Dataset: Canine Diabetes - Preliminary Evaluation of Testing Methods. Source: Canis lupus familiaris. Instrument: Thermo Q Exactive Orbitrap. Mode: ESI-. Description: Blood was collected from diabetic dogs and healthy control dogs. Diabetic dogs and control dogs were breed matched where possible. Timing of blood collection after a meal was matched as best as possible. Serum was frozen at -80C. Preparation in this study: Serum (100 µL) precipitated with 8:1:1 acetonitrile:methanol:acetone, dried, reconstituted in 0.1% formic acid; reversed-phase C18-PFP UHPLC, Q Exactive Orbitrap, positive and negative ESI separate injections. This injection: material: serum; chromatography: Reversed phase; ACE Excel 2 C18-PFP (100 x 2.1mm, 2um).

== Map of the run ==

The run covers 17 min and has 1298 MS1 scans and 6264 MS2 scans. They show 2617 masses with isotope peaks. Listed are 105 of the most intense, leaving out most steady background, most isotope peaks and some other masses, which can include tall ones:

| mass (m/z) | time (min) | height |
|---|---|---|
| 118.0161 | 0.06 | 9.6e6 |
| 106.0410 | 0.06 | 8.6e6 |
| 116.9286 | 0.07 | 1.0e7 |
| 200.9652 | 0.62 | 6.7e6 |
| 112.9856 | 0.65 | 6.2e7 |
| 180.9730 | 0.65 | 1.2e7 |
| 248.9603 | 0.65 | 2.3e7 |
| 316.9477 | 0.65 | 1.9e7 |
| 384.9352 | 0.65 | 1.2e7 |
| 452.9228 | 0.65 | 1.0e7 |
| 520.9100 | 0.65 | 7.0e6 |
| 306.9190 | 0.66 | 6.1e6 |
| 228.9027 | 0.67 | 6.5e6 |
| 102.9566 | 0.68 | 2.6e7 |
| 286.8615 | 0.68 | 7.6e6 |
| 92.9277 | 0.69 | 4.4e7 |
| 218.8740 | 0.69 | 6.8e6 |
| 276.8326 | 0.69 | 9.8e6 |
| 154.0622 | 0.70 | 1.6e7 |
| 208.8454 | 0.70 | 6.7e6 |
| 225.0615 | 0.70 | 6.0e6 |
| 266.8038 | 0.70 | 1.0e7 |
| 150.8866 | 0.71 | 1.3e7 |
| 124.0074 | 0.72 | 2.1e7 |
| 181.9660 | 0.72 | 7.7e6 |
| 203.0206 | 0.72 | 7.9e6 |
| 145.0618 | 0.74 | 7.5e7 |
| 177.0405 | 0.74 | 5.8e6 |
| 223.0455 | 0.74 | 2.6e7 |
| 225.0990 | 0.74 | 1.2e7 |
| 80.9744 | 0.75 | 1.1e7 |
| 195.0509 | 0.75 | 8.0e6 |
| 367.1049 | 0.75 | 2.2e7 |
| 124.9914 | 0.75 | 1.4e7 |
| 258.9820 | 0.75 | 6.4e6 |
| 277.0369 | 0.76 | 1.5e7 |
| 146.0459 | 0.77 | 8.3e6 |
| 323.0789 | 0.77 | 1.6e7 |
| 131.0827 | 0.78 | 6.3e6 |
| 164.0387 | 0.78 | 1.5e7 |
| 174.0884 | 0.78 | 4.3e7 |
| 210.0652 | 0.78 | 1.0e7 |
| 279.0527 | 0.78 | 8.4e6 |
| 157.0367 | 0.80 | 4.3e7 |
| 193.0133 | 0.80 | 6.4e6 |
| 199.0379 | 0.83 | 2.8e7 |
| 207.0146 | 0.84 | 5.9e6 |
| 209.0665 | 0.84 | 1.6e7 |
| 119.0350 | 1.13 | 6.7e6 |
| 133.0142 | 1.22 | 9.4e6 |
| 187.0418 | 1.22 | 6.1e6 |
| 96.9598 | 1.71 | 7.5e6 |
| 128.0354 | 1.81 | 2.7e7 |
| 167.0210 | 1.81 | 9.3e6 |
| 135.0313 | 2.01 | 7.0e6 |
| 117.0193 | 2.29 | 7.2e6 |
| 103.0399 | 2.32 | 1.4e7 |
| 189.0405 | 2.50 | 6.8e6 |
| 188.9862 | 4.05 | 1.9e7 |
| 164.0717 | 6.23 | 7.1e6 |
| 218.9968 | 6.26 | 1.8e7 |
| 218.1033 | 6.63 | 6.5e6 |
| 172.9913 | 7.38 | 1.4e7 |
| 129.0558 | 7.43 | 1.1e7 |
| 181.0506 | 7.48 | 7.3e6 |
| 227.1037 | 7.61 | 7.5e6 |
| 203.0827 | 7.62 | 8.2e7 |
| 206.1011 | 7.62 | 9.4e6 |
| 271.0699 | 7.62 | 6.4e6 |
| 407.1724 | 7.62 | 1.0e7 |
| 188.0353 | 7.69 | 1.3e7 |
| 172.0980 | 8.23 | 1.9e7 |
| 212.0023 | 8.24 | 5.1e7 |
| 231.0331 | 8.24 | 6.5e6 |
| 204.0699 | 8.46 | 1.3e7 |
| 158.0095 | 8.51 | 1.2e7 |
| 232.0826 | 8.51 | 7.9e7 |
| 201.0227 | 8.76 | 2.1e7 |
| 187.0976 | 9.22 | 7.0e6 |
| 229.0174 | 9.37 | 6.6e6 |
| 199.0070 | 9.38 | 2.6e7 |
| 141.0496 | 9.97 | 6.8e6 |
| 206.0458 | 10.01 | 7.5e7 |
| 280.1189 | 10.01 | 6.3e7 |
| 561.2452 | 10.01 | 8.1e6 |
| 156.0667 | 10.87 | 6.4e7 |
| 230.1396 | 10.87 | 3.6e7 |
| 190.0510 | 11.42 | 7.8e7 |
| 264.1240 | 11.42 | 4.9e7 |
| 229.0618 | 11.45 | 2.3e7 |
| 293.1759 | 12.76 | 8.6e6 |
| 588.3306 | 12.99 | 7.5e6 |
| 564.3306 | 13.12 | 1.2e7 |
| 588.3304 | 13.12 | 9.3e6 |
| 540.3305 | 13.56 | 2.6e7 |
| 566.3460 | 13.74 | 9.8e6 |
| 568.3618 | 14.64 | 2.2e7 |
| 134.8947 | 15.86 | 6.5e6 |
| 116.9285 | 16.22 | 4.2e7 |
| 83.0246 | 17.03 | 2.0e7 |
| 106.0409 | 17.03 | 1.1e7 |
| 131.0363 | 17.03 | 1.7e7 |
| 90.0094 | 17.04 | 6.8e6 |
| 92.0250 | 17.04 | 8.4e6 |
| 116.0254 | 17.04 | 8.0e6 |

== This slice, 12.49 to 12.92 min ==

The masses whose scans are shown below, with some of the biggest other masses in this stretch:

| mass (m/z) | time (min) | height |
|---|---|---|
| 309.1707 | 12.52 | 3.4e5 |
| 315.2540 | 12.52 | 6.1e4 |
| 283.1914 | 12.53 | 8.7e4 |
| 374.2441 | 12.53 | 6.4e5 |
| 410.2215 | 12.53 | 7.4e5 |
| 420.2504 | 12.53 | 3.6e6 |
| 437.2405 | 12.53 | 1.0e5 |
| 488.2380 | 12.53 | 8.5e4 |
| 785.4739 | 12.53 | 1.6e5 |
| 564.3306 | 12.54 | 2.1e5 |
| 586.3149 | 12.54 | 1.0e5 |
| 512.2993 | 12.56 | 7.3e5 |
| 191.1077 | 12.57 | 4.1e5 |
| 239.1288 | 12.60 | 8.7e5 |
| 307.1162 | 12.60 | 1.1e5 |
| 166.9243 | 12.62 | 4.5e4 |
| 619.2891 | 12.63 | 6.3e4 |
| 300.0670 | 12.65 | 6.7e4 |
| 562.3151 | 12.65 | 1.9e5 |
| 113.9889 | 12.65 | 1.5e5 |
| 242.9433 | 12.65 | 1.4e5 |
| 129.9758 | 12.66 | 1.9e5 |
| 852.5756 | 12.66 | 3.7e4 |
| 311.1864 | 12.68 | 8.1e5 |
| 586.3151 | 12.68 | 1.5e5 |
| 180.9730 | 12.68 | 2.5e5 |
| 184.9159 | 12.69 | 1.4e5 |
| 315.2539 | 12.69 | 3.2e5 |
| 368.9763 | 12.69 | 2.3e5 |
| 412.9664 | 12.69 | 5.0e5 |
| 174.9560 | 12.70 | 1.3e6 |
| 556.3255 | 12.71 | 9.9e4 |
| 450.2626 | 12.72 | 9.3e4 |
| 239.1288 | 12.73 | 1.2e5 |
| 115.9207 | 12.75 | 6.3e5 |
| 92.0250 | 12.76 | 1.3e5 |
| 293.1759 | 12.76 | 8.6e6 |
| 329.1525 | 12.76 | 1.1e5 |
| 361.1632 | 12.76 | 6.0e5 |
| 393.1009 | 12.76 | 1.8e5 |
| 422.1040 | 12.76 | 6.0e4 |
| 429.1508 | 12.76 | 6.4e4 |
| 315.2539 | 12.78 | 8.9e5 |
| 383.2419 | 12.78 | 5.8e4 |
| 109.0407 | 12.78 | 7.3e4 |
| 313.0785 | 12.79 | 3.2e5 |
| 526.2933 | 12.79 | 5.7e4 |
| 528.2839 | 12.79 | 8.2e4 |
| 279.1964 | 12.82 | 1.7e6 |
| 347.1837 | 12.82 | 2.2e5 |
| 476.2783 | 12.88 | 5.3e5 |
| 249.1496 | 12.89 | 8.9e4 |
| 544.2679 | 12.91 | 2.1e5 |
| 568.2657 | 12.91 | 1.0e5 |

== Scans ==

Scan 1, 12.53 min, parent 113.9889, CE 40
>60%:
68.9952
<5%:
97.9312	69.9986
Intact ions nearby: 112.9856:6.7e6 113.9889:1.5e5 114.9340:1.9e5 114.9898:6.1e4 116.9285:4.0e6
Likely Trifluoroacetic acid, O=C(O)C(F)(F)F (C2HF3O2, [M-H]-). Likely class: Carboxylic acids and derivatives. What was isolated is the M+1 isotope of that ion.

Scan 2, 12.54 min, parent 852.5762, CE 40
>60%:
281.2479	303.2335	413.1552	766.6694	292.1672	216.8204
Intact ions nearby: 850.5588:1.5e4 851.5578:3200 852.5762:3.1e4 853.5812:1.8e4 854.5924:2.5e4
Likely formula C46H82NO8P ([M+HCOO]-, ion C47H83NO10P-).
Peaks: 281.2479 = C18H33O2-; 292.1672 = C17H24O4-•; 303.2335 = C20H31O2-

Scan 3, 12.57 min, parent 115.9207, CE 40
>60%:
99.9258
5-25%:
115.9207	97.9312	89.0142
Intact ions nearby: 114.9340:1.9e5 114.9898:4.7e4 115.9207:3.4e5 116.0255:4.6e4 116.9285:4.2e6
Likely inorganic or metal-containing ion.

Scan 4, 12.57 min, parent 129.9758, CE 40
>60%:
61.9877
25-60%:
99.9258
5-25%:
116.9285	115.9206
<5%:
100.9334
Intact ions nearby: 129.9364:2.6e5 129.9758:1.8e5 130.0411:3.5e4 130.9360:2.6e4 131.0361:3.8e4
Likely inorganic or metal-containing ion. The spectrum may be mixed.

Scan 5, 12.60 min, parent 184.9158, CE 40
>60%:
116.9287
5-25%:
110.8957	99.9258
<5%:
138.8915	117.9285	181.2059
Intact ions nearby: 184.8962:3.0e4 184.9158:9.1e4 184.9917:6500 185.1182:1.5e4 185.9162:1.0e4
Likely inorganic or metal-containing ion.

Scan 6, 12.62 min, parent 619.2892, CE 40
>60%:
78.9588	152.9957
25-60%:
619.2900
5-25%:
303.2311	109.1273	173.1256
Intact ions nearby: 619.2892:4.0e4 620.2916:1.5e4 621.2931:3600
A weak lead: LPI 20:4, C29H49O12P, [M-H]-.
Peaks: 78.9588 = O3P-; 152.9957 = C3H6O5P-; 619.2900 = C29H48O12P- (precursor)

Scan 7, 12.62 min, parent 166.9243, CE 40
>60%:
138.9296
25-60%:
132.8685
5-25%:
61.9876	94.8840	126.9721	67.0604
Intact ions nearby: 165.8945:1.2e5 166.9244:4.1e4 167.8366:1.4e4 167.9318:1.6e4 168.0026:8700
Likely inorganic or metal-containing ion.

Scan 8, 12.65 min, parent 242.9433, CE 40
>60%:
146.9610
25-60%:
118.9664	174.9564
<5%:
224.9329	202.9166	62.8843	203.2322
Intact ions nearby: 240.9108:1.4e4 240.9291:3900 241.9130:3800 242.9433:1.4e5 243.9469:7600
Likely inorganic or metal-containing ion.

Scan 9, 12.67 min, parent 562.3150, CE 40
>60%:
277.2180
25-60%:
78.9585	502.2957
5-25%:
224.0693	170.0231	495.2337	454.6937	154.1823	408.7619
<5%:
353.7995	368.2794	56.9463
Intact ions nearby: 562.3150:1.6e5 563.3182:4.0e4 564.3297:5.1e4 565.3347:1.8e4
Fragments are those of a lysophosphatidylcholine. Mass fits LPC 18:3, C26H48NO7P, as [M+HCOO]-.
Peaks: 78.9585 = O3P-; 170.0231 = C3H9NO5P-; 224.0693 = C7H15NO5P-; 277.2180 = C18H29O2-

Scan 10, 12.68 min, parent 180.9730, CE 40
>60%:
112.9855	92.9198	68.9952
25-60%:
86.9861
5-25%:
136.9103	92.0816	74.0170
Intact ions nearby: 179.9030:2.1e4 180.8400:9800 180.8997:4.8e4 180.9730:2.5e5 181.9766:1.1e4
Likely Trifluoroacetic acid, O=C(O)C(F)(F)F (C2HF3O2, [M-H+HCOONa]-). This ion alone may not settle the call.
Peaks: 68.9952 = CF3-; 86.9861 = CHFNaO2- (loss of C2F2O2); 112.9855 = C2F3O2- (loss of CHNaO2)

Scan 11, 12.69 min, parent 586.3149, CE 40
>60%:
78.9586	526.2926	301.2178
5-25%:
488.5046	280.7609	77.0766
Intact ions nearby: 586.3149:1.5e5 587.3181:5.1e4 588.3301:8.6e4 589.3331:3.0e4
lysophosphatidylcholine; LPC 20:5; C28H48NO7P; [M+HCOO]-. The chain is known only by its carbons and double bonds.
Peaks: 78.9586 = O3P-; 301.2178 = C20H29O2-; 526.2926 = C27H45NO7P- (loss of C2H4O2)

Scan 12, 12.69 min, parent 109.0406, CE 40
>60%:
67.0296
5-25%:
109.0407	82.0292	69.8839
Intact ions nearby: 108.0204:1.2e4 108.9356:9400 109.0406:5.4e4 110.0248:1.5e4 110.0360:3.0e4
Likely formula C5H6N2O ([M-H]-, ion C5H5N2O-).
Possible structures for C5H6N2O [M-H]- (probability): 10% 1-Acetylimidazole, CC(=O)n1ccnc1; 90% something else
Peaks: 67.0296 = C3H3N2- (loss of C2H2O); 82.0292 = C4H4NO- (loss of HCN); 109.0407 = C5H5N2O- (precursor)

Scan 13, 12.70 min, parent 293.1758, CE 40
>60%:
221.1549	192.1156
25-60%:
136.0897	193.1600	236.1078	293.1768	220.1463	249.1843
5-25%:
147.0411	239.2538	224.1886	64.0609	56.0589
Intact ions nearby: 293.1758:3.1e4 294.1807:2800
Tentative formulas, best first: C17H25O4-, score 0.89. Assuming C17H25O4-: peaks explained: 221.1549 C14H21O2-, 193.1600 C13H21O-. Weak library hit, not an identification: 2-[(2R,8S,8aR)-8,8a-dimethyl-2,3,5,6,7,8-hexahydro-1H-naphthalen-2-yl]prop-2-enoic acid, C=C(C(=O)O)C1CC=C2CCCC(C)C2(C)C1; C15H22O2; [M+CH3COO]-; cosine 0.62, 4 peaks.

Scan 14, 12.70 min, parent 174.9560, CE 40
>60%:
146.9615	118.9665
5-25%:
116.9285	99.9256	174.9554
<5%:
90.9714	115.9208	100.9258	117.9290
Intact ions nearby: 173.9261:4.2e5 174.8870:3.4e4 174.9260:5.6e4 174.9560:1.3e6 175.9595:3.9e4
Likely calcium adduct ion: CaC3H3O6-.

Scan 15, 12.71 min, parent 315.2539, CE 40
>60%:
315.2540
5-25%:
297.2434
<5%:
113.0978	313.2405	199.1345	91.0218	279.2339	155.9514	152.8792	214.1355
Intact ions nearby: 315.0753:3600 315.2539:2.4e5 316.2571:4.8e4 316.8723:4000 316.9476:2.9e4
Likely formula C18H36O4 ([M-H]-, ion C18H35O4-).
Possible structures for C18H36O4 [M-H]- (probability): 7% 9,12-dihydroxy stearic acid, CCCCCCC(O)CCC(O)CCCCCCCC(=O)O; 5% 11,18-dihydroxyoctadecanoic acid, O=C(O)CCCCCCCCCC(O)CCCCCCCO; 5% CCCCCCC(O)CCCC(O)CCCCCCC(=O)O (in silico); 4% 11,12-dihydroxyoctadecanoic acid, CCCCCCC(O)C(O)CCCCCCCCCC(=O)O; 79% something else
Peaks: 113.0978 = C7H13O-; 199.1345 = C11H19O3-; 279.2339 = C18H31O2- (loss of 2 H2O); 297.2434 = C18H33O3- (loss of H2O); 315.2540 = C18H35O4- (precursor)

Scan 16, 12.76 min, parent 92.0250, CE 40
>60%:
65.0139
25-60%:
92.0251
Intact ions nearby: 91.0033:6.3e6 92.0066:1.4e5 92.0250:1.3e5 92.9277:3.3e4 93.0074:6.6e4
Likely formula C4H3N3 ([M-H]-, ion C4H2N3-).
Possible structures for C4H3N3 [M-H]- (probability): 29% 2-(aminomethylidene)propanedinitrile, N#CC(C#N)=CN; 5% 2-aminobut-2-enedinitrile, N#CC=C(N)C#N; 4% 1H-pyrazole-4-carbonitrile, N#Cc1cn[nH]c1; 62% something else
Peaks: 65.0139 = C3HN2- (loss of HCN); 92.0251 = C4H2N3- (precursor)

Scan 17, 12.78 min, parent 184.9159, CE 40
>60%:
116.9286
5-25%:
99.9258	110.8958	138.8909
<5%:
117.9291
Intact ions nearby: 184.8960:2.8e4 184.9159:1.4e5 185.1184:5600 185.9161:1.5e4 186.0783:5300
Likely inorganic or metal-containing ion.

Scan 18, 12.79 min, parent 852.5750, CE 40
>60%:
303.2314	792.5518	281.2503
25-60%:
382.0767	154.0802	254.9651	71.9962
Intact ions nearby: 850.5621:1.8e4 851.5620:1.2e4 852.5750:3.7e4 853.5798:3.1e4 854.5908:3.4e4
PC 18:1_20:4, C46H82NO8P, [M+HCOO]-; phosphatidylcholine by its class-specific fragments.

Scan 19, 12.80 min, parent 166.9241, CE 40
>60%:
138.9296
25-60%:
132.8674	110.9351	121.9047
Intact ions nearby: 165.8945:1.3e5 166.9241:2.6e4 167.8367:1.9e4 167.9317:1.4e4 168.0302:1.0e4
Likely inorganic or metal-containing ion.

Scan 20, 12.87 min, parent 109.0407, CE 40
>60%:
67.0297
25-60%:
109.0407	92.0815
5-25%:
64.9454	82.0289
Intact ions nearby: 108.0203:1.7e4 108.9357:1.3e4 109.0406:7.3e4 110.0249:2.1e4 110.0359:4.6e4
Likely formula C5H6N2O ([M-H]-, ion C5H5N2O-). This scan alone may not settle the call.
Possible structures for C5H6N2O [M-H]- (probability): 17% N-(1-cyanoethenyl)acetamide, C=C(C#N)NC(C)=O; 7% N-[(Z)-2-cyanoethenyl]acetamide, CC(=O)NC=CC#N; 76% something else
Peaks: 67.0297 = C3H3N2- (loss of C2H2O); 82.0289 = C4H4NO- (loss of HCN); 109.0407 = C5H5N2O- (precursor)

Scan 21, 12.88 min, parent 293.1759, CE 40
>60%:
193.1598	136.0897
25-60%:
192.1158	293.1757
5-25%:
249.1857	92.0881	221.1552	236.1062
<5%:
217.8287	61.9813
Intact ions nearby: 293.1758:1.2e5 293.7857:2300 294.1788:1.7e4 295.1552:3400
Composition C17H25O4-; not identified further.
Peaks: 136.0897 = C9H12O-•; 192.1158 = C12H16O2-•; 193.1598 = C13H21O-; 221.1552 = C14H21O2- (loss of C3H4O2); 249.1857 = C16H25O2- (loss of CO2); 293.1757 = C17H25O4- (precursor)

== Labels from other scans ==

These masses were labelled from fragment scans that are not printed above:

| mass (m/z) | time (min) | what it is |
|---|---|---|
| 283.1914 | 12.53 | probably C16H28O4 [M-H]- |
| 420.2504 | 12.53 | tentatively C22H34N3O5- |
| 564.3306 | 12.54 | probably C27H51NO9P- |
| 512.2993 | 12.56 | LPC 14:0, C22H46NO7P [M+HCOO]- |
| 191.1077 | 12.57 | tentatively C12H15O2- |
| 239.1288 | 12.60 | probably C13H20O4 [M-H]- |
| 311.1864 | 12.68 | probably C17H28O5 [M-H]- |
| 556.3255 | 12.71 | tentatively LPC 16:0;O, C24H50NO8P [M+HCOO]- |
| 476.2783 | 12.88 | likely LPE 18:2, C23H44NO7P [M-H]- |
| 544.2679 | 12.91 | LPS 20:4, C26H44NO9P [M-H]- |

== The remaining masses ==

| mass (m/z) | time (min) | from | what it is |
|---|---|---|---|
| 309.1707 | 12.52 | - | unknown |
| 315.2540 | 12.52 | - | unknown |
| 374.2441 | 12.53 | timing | probably [M-H]- of the molecule that gives 420.2504 (tentatively C21H33N3O3) |
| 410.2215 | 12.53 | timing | probably [M+Cl]- of the molecule that gives 420.2504 (tentatively C21H33N3O3) |
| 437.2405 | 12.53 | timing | probably [M+NO3]- of the molecule that gives 420.2504 (tentatively C21H33N3O3) |
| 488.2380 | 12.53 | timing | probably [M+HCOO+HCOONa]- of the molecule that gives 420.2504 (tentatively C21H33N3O3) |
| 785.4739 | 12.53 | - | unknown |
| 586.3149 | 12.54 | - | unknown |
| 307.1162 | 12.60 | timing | probably [M-H+HCOONa]- of the molecule that gives 239.1288 (C13H20O4) |
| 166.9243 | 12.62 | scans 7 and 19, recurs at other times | probably an inorganic or metal-containing ion (perhaps background, or a peak's tail) |
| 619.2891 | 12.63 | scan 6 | tentatively LPI 20:4, C29H49O12P [M-H]- |
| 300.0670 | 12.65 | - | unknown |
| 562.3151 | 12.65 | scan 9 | LPC 18:3, C26H48NO7P [M+HCOO]- |
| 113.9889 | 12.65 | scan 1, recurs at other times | perhaps an isotope peak of C2F3O2- (perhaps background, or a peak's tail) |
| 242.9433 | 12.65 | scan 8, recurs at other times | probably an inorganic or metal-containing ion (perhaps background, or a peak's tail) |
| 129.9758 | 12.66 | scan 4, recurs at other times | probably an inorganic or metal-containing ion (perhaps background, or a peak's tail) |
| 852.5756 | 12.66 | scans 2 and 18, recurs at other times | PC 18:1_20:4, C46H82NO8P [M+HCOO]- (perhaps background, or a peak's tail) |
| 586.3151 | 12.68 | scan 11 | LPC 20:5, C28H48NO7P [M+HCOO]- |
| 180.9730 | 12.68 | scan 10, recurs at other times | likely Trifluoroacetic acid, C2HF3O2 [M-H+HCOONa]-, usually a lab contaminant (perhaps background, or a peak's tail) |
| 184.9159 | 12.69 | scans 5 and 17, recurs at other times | probably an inorganic or metal-containing ion (perhaps background, or a peak's tail) |
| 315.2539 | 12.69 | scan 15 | probably C18H36O4 [M-H]- |
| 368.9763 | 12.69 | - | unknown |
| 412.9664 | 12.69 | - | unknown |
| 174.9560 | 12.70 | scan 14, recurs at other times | probably a calcium adduct ion (perhaps background, or a peak's tail) |
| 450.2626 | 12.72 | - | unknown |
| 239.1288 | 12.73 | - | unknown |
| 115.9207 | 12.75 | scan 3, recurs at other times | probably an inorganic or metal-containing ion (perhaps background, or a peak's tail) |
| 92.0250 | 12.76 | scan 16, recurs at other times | probably C4H3N3 [M-H]- (perhaps background, or a peak's tail) |
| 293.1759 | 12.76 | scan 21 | C17H25O4-, which with 329.1525 and 361.1632 fits [M-H]- of C17H26O4 |
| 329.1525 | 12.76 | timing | probably [M+Cl]- of the molecule that gives 293.1759 (C17H26O4) |
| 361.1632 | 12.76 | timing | probably [M-H+HCOONa]- of the molecule that gives 293.1759 (C17H26O4) |
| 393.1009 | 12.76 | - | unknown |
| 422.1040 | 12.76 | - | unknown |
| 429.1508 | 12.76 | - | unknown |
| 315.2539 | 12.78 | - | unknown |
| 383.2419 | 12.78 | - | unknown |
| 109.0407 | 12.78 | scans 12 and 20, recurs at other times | probably C5H6N2O [M-H]- (perhaps background, or a peak's tail) |
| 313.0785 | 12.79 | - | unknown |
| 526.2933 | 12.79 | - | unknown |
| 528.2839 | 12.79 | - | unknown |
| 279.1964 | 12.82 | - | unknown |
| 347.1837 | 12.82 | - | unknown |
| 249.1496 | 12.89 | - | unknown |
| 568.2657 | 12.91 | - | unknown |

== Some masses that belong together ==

- At 12.53 min, 5 masses probably come from one molecule, C21H33N3O3: 420.2504 [M+HCOO]-, 374.2441 [M-H]-, 410.2215 [M+Cl]-, 437.2405 [M+NO3]- and 488.2380 [M+HCOO+HCOONa]-.
- At 12.60 min, 2 masses probably come from one molecule, C13H20O4: 239.1288 [M-H]- and 307.1162 [M-H+HCOONa]-.
- At 12.76 min, 3 masses probably come from one molecule, C17H26O4: 293.1759 [M-H]-, 329.1525 [M+Cl]- and 361.1632 [M-H+HCOONa]-.